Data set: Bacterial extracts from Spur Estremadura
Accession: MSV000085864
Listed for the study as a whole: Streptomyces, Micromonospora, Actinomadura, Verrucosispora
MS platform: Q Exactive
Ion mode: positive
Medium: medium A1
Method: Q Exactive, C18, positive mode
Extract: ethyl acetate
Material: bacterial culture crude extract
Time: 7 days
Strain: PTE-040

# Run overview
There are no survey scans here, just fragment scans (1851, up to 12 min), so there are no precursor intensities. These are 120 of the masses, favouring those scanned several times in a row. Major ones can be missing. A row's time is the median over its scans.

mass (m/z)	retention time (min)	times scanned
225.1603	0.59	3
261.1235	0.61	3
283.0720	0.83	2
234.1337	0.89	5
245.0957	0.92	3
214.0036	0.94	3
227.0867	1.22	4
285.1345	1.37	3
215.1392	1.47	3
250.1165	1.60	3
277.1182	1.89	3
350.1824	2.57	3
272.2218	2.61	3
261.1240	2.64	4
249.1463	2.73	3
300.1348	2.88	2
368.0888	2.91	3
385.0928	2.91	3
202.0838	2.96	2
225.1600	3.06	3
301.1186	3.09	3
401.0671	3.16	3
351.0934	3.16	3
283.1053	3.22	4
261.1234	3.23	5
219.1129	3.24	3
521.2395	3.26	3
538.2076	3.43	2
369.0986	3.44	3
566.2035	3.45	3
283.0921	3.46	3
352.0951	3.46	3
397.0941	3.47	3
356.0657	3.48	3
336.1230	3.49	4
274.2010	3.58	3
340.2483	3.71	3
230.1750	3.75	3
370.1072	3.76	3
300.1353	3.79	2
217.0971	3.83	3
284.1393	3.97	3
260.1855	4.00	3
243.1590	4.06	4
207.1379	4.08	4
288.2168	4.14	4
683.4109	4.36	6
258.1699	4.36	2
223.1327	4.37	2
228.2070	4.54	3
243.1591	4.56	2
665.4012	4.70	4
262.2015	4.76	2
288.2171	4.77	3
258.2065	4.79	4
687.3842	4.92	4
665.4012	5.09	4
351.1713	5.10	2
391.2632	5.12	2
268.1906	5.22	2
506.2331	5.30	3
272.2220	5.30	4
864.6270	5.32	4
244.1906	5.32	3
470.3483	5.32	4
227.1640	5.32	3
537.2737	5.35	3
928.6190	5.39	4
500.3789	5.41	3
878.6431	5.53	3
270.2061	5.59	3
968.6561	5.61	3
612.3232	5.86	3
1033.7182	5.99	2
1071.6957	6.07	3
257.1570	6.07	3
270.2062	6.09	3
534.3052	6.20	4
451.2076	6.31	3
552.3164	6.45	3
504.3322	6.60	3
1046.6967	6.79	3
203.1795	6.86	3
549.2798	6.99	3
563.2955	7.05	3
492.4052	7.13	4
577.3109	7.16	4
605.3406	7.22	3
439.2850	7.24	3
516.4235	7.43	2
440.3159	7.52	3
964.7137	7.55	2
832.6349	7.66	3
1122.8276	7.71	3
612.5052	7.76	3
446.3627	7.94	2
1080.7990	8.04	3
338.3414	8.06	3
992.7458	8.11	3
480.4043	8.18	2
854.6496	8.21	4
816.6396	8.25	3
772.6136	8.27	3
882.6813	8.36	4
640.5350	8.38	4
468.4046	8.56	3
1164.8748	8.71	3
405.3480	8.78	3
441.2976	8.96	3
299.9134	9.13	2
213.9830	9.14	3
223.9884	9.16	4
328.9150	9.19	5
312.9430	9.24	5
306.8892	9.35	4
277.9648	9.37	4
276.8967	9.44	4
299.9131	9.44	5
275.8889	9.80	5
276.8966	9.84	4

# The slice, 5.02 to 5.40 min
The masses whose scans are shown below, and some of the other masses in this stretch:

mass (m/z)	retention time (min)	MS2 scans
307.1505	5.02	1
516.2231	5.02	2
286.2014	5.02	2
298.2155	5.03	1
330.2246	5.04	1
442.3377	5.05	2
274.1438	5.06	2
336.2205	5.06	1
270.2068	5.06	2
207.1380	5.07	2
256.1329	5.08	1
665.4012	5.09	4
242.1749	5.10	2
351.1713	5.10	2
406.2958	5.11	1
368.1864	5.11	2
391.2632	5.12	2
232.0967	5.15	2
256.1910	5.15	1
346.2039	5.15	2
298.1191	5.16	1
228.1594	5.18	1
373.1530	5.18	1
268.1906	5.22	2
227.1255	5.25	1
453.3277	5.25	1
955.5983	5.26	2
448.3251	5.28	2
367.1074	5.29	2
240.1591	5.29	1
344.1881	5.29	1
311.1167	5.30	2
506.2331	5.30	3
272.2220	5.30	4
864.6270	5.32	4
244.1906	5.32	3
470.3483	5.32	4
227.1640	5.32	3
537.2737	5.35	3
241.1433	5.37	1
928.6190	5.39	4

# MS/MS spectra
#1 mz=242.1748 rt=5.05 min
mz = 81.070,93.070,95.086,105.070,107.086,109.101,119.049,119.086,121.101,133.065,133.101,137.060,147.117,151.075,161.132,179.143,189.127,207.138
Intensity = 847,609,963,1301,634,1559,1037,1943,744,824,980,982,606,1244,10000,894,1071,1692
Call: Level 3: related to the [M+NH4]+ ion of 2-(7-hydroxy-6-methyloctyl)-2H-furan-5-one, CC(O)C(C)CCCCCC1C=CC(=O)O1, with -H2 (-2.0157 Da). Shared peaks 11, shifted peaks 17. Ion C13H24NO3+, neutral C13H20O3. The link is tentative.
Peak formulas, by exact mass: 81.070 = C6H9+; 93.070 = C7H9+; 95.086 = C7H11+; 105.070 = C8H9+; 107.086 = C8H11+; 109.101 = C8H13+; 119.049 = C8H7O+; 119.086 = C9H11+; 121.101 = C9H13+; 133.065 = C9H9O+; 133.101 = C10H13+; 147.117 = C11H15+; 161.132 = C12H17+; 189.127 = C13H17O+ (loss of 2 H2O + NH3); 207.138 = C13H19O2+ (loss of H2O + NH3)

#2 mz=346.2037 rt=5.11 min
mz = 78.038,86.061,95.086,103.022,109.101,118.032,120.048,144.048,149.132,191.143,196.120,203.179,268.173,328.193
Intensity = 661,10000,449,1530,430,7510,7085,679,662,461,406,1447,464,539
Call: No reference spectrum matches. Candidate ion formulas, none certain: C17H32NO4S+, score 0.83. If right, neutral C17H31NO4S, [M+H]+. If C17H32NO4S+: fragment formulas: 328.193 C17H30NO3S+, 268.173 C15H26NOS+, 203.179 C15H23+, 191.143 C13H19O+, 149.132 C11H17+, 144.048 C6H10NOS+, 120.048 C4H10NOS+, 118.032 C4H8NOS+, 109.101 C8H13+, 103.022 C4H7OS+, 95.086 C7H11+, 86.061 C4H8NO+, 78.038 C2H8NS+.

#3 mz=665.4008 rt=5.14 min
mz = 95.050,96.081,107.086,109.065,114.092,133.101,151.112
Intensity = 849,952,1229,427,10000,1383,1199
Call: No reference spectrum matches. Candidate ion formulas, none certain: C35H57N2O10+, score 0.36. Low-mass fragments fit 151.112 C10H15O+, 133.101 C10H13+, 114.092 C6H12NO+, 107.086 C8H11+, 96.081 C6H10N+, 95.050 C6H7O+.

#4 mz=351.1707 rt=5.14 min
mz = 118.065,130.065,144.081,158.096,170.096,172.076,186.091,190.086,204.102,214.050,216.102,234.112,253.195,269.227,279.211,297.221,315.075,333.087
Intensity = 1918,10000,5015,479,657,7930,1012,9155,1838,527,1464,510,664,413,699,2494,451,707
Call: [M+H]+ of C21H22N2O3; a weak lead is OCCc1c(C(c2c[nH]c3ccccc23)C(O)CO)[nH]c2ccccc12 or something close to it. Estimated probability 0.50. Class: Indoles and derivatives.
Ranked candidates for C21H22N2O3 [M+H]+: OCCc1c(C(c2c[nH]c3ccccc23)C(O)CO)[nH]c2ccccc12: 0.39; 5,5-bis(1H-indol-3-yl)pentane-1,2,3-triol, OCC(O)C(O)CC(c1c[nH]c2ccccc12)c1c[nH]c2ccccc12: 0.14; none of these: 0.47
Peak formulas, by exact mass: 118.065 = C8H8N+; 130.065 = C9H8N+; 144.081 = C10H10N+; 158.096 = C11H12N+; 170.096 = C12H12N+; 172.076 = C11H10NO+; 186.091 = C12H12NO+; 190.086 = C11H12NO2+; 204.102 = C12H14NO2+; 214.050 = C12H8NO3+; 216.102 = C13H14NO2+; 234.112 = C13H16NO3+

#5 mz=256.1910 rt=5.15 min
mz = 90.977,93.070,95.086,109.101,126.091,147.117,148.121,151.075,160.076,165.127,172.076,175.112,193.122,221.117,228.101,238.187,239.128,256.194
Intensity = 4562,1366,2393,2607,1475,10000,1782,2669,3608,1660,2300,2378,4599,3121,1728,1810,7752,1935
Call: C14H26NO3+; most likely C14H22O3 as [M+NH4]+. No structure assigned.

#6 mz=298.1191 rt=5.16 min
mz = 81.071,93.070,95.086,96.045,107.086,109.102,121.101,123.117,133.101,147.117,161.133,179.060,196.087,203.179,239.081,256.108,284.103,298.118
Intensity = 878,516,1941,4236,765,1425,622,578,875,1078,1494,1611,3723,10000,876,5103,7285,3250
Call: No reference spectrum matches. Formula: undetermined. Precursor loses C2H2O to 256.108. Low-mass fragments fit 161.133 C12H17+, 147.117 C11H15+, 133.101 C10H13+, 123.117 C9H15+, 121.101 C9H13+, 109.102 C8H13+, 107.086 C8H11+, 96.045 C5H6NO+, 95.086 C7H11+, 93.070 C7H9+.

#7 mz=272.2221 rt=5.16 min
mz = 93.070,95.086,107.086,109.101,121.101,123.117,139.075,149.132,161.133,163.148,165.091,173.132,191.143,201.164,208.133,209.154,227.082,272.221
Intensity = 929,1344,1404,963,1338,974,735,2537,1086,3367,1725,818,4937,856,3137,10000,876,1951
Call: C15H30NO3+; most likely C15H26O3 as [M+NH4]+. No structure assigned. Estimated probability 0.94.
Peak formulas, by exact mass: 93.070 = C7H9+; 95.086 = C7H11+; 107.086 = C8H11+; 109.101 = C8H13+; 121.101 = C9H13+; 123.117 = C9H15+; 139.075 = C8H11O2+; 149.132 = C11H17+; 161.133 = C12H17+; 163.148 = C12H19+; 173.132 = C13H17+; 191.143 = C13H19O+; 201.164 = C15H21+; 209.154 = C13H21O2+; 272.221 = C15H30NO3+ (precursor)

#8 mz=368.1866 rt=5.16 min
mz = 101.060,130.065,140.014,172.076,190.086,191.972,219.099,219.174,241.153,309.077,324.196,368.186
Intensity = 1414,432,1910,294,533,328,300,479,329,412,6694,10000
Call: Tentative composition C22H26NO4+. Estimated probability 0.62.
Peak formulas, by exact mass: 101.060 = C5H9O2+; 130.065 = C9H8N+; 172.076 = C11H10NO+; 190.086 = C11H12NO2+; 324.196 = C21H26NO2+ (loss of CO2); 368.186 = C22H26NO4+ (precursor)

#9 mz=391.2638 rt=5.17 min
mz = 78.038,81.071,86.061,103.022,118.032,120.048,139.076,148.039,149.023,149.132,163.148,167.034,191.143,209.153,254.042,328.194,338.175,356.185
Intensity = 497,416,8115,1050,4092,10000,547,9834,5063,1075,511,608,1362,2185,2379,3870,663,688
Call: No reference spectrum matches. Formula: undetermined. Low-mass fragments fit 163.148 C12H19+, 149.132 C11H17+, 139.076 C8H11O2+, 86.061 C4H8NO+.

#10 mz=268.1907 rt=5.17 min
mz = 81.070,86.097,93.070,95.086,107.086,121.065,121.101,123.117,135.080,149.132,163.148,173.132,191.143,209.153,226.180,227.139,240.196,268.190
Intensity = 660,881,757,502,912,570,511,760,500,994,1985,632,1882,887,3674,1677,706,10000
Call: Composition C15H26NO3+; not identified further. Estimated probability 0.95.
Peak formulas, by exact mass: 81.070 = C6H9+; 86.097 = C5H12N+; 93.070 = C7H9+; 95.086 = C7H11+; 107.086 = C8H11+; 121.065 = C8H9O+; 121.101 = C9H13+; 123.117 = C9H15+; 135.080 = C9H11O+; 149.132 = C11H17+; 163.148 = C12H19+; 173.132 = C13H17+; 191.143 = C13H19O+ (loss of C2H7NO2); 209.153 = C13H21O2+ (loss of C2H5NO); 226.180 = C13H24NO2+ (loss of C2H2O); 240.196 = C14H26NO2+ (loss of CO); 268.190 = C15H26NO3+ (precursor)

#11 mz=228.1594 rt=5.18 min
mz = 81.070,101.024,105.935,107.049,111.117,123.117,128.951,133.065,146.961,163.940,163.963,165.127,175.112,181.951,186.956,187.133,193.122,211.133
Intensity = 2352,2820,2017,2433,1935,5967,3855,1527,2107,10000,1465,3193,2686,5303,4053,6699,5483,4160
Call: Composition C12H22NO3+; not identified further. Estimated probability 0.93.
Peak formulas, by exact mass: 81.070 = C6H9+; 101.024 = C4H5O3+; 107.049 = C7H7O+; 111.117 = C8H15+; 123.117 = C9H15+; 133.065 = C9H9O+; 165.127 = C11H17O+ (loss of CH5NO2); 175.112 = C12H15O+ (loss of 2 H2O + NH3); 187.133 = C10H19O3+ (loss of C2H3N); 193.122 = C12H17O2+ (loss of H2O + NH3); 211.133 = C12H19O3+ (loss of NH3)

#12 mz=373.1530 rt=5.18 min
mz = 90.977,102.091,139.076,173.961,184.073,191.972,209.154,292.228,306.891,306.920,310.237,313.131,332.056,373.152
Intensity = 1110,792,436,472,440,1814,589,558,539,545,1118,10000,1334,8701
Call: Elutes with scan 4, and together they fit one molecule, C21H22N2O3, as [M+H]+ there and [M+Na]+ here. That would make the ion C21H22N2NaO3+.
Peak formulas, by exact mass: 102.091 = C5H12NO+; 139.076 = C8H11O2+; 313.131 = C19H18N2NaO+ (loss of C2H4O2); 373.152 = C21H22N2NaO3+ (precursor)

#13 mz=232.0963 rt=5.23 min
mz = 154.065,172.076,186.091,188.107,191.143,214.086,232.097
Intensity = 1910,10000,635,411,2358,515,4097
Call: C13H14NO3+; most likely C13H13NO3 as [M+H]+. No structure assigned. Estimated probability 0.73.
Ranked candidates for C13H13NO3 [M+H]+: O=C(O)CC1CCc2c1[nH]c1ccc(O)cc21: 0.31; 3-(4-hydroxy-2-methylquinolin-3-yl)propanoic acid, Cc1nc2ccccc2c(O)c1CCC(=O)O: 0.13; none of these: 0.56
Peak formulas, by exact mass: 154.065 = C11H8N+ (loss of C2H6O3); 172.076 = C11H10NO+ (loss of C2H4O2); 186.091 = C12H12NO+ (loss of CH2O2); 188.107 = C12H14NO+ (loss of CO2); 214.086 = C13H12NO2+ (loss of H2O); 232.097 = C13H14NO3+ (precursor)

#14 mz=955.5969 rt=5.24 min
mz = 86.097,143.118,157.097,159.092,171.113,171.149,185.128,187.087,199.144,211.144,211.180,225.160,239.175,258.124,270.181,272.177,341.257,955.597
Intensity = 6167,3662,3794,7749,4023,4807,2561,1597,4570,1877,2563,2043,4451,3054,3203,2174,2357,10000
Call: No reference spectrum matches. Formula: undetermined. Low-mass fragments fit 171.149 C9H19N2O+, 171.113 C8H15N2O2+, 159.092 C10H11N2+, 157.097 C7H13N2O2+, 143.118 C7H15N2O+, 86.097 C5H12N+. Possible markers: 159.092 (tryptophan immonium), 86.097 (leucine or isoleucine immonium).

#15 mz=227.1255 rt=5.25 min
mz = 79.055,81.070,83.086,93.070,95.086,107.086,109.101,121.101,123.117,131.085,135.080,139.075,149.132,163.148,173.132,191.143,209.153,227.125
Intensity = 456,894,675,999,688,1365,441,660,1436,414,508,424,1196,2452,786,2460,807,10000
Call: Tentative composition C10H20NaO4+. The call may need more than this one scan. Estimated probability 0.77.
Peak formulas, by exact mass: 79.055 = C6H7+; 81.070 = C6H9+; 83.086 = C6H11+; 93.070 = C7H9+; 95.086 = C7H11+; 107.086 = C8H11+; 109.101 = C8H13+; 121.101 = C9H13+; 123.117 = C9H15+; 131.085 = C10H11+; 135.080 = C9H11O+; 139.075 = C8H11O2+; 227.125 = C10H20NaO4+ (precursor)

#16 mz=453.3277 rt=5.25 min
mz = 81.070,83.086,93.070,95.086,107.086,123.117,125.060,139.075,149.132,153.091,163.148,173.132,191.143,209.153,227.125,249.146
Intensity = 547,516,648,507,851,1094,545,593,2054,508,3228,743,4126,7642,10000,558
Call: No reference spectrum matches. Formula: undetermined. Low-mass fragments fit 173.132 C13H17+, 163.148 C12H19+, 149.132 C11H17+, 125.060 C7H9O2+, 123.117 C9H15+, 107.086 C8H11+, 95.086 C7H11+, 93.070 C7H9+, 83.086 C6H11+, 81.070 C6H9+.

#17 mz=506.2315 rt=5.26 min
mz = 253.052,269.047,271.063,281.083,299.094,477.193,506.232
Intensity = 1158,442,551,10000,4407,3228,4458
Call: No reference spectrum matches. Candidate ion formulas, none certain: C25H36N3O6S+, score 0.25.

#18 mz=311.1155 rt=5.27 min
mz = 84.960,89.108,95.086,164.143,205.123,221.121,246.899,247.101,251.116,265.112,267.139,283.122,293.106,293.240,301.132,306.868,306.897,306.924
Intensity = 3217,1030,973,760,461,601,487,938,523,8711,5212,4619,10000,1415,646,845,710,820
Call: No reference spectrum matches. Formula: undetermined. Precursor loses H2O to 293.106, CO to 283.122. Low-mass fragments fit 164.143 C11H18N+, 89.108 C4H13N2+.

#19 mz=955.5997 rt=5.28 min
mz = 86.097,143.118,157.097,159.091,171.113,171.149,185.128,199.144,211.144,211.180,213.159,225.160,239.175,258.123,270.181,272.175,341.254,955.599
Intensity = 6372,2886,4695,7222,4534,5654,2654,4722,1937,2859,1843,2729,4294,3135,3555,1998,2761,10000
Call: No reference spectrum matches. Formula: undetermined. Low-mass fragments fit 171.149 C9H19N2O+, 171.113 C8H15N2O2+, 159.091 C10H11N2+, 157.097 C7H13N2O2+, 143.118 C7H15N2O+, 86.097 C5H12N+. Possible markers: 159.091 (tryptophan immonium), 86.097 (leucine or isoleucine immonium).

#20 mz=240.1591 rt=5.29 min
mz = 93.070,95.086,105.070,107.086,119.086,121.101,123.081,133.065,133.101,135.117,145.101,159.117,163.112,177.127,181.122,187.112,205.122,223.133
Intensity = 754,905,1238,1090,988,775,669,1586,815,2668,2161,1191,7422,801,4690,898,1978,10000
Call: Level 3: related to the [M+CH3CN+H]+ ion of a known compound, CCCCCCC(O)CC=CC(=O)O, with -H2 (-2.0157 Da). 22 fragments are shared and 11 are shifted. Formula C11H18O3, [M+CH3CN+H]+. The formula is firmer than the structure.
Peak formulas, by exact mass: 93.070 = C7H9+; 95.086 = C7H11+; 105.070 = C8H9+; 107.086 = C8H11+; 119.086 = C9H11+; 121.101 = C9H13+; 123.081 = C8H11O+; 133.101 = C10H13+; 135.117 = C10H15+; 145.101 = C11H13+; 159.117 = C12H15+; 163.112 = C11H15O+ (loss of C2H7NO2); 177.127 = C12H17O+ (loss of CH5NO2); 187.112 = C13H15O+ (loss of 2 H2O + NH3); 205.122 = C13H17O2+ (loss of H2O + NH3); 223.133 = C13H19O3+ (loss of NH3)

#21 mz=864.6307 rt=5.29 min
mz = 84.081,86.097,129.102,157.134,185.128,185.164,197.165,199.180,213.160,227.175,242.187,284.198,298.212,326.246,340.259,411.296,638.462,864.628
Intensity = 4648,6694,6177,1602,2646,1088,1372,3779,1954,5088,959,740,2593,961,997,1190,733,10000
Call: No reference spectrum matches. Formula: undetermined. Low-mass fragments fit 157.134 C8H17N2O+, 129.102 C6H13N2O+, 86.097 C5H12N+, 84.081 C5H10N+. Possible markers: 86.097 (leucine or isoleucine immonium), 84.081 (lysine or pipecolate immonium).

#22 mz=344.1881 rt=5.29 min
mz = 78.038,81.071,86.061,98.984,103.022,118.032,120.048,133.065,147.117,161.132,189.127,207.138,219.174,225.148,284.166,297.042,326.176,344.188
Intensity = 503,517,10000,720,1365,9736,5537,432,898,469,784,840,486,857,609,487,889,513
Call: C17H30NO4S+; most likely C17H29NO4S as [M+H]+. No structure assigned. Estimated probability 0.73.
Peak formulas, by exact mass: 78.038 = C2H8NS+; 81.071 = C6H9+; 86.061 = C4H8NO+; 103.022 = C4H7OS+; 118.032 = C4H8NOS+; 120.048 = C4H10NOS+; 133.065 = C9H9O+; 147.117 = C11H15+; 161.132 = C12H17+; 189.127 = C13H17O+; 207.138 = C13H19O2+; 219.174 = C15H23O+; 225.148 = C13H21O3+; 344.188 = C17H30NO4S+ (precursor)

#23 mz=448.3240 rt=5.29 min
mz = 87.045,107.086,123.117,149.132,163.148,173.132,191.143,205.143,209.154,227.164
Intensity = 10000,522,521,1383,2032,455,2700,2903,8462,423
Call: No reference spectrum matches. Candidate ion formulas, none certain: C27H46NO2S+, score 0.74. If right, neutral C27H45NO2S, [M+H]+. If C27H46NO2S+: fragments: 209.154 C13H21O2+, 191.143 C13H19O+, 173.132 C13H17+, 163.148 C12H19+, 149.132 C11H17+, 123.117 C9H15+, 107.086 C8H11+, 87.045 C4H7O2+.

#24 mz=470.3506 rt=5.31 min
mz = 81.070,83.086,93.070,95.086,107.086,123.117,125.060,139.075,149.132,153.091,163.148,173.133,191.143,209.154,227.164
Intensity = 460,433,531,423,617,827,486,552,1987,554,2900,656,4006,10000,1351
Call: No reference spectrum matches. Candidate ion formulas, none certain: C25H49N3O3P+, score 0.09. Low-mass fragments fit 173.133 C13H17+, 163.148 C12H19+, 149.132 C11H17+, 123.117 C9H15+, 107.086 C8H11+, 93.070 C7H9+.

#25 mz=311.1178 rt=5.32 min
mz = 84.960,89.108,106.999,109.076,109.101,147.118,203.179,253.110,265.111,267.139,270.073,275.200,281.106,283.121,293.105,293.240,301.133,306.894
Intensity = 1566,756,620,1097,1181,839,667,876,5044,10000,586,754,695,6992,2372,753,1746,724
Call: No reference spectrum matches. Formula: undetermined. Low-mass fragments fit 109.101 C8H13+, 109.076 C6H9N2+, 89.108 C4H13N2+.

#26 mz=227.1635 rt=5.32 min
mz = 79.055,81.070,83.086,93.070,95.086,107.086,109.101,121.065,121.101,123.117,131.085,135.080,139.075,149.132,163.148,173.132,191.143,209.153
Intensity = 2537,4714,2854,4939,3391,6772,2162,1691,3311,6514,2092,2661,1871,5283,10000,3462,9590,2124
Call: Composition C13H23O3+; not identified further. Estimated probability 1.00.
Peak formulas, by exact mass: 79.055 = C6H7+; 81.070 = C6H9+; 83.086 = C6H11+; 93.070 = C7H9+; 95.086 = C7H11+; 107.086 = C8H11+; 109.101 = C8H13+; 121.065 = C8H9O+; 121.101 = C9H13+; 123.117 = C9H15+; 131.085 = C10H11+; 139.075 = C8H11O2+ (loss of C5H12O); 149.132 = C11H17+ (loss of C2H6O3); 163.148 = C12H19+ (loss of CH2O2 + H2O); 173.132 = C13H17+ (loss of 3 H2O); 191.143 = C13H19O+ (loss of 2 H2O); 209.153 = C13H21O2+ (loss of H2O)

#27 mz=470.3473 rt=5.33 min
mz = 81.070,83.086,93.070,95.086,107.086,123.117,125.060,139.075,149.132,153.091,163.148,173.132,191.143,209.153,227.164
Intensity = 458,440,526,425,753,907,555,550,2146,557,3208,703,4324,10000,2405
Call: Composition C26H48NO6+; not identified further. Estimated probability 0.95.
Peak formulas, by exact mass: 81.070 = C6H9+; 83.086 = C6H11+; 93.070 = C7H9+; 95.086 = C7H11+; 107.086 = C8H11+; 123.117 = C9H15+; 125.060 = C7H9O2+; 139.075 = C8H11O2+; 149.132 = C11H17+; 153.091 = C9H13O2+; 163.148 = C12H19+; 173.132 = C13H17+; 191.143 = C13H19O+; 209.153 = C13H21O2+; 227.164 = C13H23O3+

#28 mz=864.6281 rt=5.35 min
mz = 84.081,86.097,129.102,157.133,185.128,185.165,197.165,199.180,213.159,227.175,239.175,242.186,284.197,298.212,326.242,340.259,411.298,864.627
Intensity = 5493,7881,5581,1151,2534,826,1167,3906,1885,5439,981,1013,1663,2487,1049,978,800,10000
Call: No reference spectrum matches. Formula: undetermined. Low-mass fragments fit 157.133 C8H17N2O+, 129.102 C6H13N2O+, 86.097 C5H12N+, 84.081 C5H10N+. Possible markers: 86.097 (leucine or isoleucine immonium), 84.081 (lysine or pipecolate immonium).

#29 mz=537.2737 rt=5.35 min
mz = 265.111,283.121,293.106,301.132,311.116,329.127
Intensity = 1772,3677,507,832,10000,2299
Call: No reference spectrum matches. Candidate ion formulas, none certain: C26H41N4O6S+, score 0.14.

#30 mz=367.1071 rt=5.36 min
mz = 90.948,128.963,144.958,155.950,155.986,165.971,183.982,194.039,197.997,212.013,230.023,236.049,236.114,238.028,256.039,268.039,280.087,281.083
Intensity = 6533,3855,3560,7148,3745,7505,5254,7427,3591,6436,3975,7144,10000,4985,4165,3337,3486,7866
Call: Likely iron adduct ion: FeC16H25NO5+. Estimated probability 0.84.

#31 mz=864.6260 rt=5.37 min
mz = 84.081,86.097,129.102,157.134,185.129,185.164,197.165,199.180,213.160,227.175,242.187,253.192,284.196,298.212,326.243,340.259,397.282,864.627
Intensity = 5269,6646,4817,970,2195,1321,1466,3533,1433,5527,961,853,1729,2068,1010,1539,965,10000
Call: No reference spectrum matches. Formula: undetermined. Low-mass fragments fit 157.134 C8H17N2O+, 129.102 C6H13N2O+, 86.097 C5H12N+, 84.081 C5H10N+. Possible markers: 86.097 (leucine or isoleucine immonium), 84.081 (lysine or pipecolate immonium).

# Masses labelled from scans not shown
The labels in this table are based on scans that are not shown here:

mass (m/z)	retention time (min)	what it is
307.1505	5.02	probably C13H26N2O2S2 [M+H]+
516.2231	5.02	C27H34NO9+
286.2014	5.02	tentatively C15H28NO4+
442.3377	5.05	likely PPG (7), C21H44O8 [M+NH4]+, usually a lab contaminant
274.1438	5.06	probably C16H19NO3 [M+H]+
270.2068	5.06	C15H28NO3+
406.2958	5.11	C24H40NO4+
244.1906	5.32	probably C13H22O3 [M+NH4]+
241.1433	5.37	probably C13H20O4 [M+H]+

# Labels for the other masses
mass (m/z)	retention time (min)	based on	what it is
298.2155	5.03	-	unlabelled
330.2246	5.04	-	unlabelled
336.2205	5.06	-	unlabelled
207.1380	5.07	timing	probably [M+H-H2O]+ of the molecule that gives 242.1749 (C13H20O3)
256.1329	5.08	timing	probably [M+H-H2O]+ of the molecule that gives 274.1438 (C16H19NO3)
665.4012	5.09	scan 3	unlabelled
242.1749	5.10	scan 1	probably C13H20O3 [M+NH4]+
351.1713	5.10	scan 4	tentatively OCCc1c(C(c2c[nH]c3ccccc23)C(O)CO)[nH]c2ccccc12 or an isomer, C21H22N2O3 [M+H]+
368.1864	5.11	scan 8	tentatively C22H26NO4+
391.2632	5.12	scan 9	unlabelled
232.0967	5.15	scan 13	probably C13H13NO3 [M+H]+
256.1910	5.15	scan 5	probably C14H22O3 [M+NH4]+
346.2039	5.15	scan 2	unlabelled
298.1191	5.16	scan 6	unlabelled
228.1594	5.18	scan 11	C12H22NO3+
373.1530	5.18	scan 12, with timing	probably [M+Na]+ of the molecule that gives 351.1713 (C21H22N2O3)
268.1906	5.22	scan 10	C15H26NO3+
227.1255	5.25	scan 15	tentatively C10H20NaO4+
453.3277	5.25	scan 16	unlabelled
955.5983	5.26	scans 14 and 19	unlabelled
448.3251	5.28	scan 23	unlabelled
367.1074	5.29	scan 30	probably an iron adduct ion
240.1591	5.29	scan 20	probably C11H18O3 [M+CH3CN+H]+
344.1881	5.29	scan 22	probably C17H29NO4S [M+H]+
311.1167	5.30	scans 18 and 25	unlabelled
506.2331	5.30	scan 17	unlabelled
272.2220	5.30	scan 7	probably C15H26O3 [M+NH4]+
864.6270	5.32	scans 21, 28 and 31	unlabelled
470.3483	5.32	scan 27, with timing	probably [2M+NH4]+ of the molecule that gives 244.1906 (C13H22O3)
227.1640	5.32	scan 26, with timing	probably [M+H]+ of the molecule that gives 244.1906 (C13H22O3)
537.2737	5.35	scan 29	unlabelled
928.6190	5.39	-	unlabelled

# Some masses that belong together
- At 5.06 min, 2 masses probably come from one molecule, C16H19NO3: 274.1438 [M+H]+ and 256.1329 [M+H-H2O]+.
- At 5.10 min, 2 masses probably come from one molecule, C13H20O3: 242.1749 [M+NH4]+ and 207.1380 [M+H-H2O]+.
- At 5.10 min, 2 masses probably come from one molecule, tentatively OCCc1c(C(c2c[nH]c3ccccc23)C(O)CO)[nH]c2ccccc12 or an isomer (C21H22N2O3): 351.1713 [M+H]+ and 373.1530 [M+Na]+.
- At 5.32 min, 3 masses probably come from one molecule, C13H22O3: 244.1906 [M+NH4]+, 227.1640 [M+H]+ and 470.3483 [2M+NH4]+.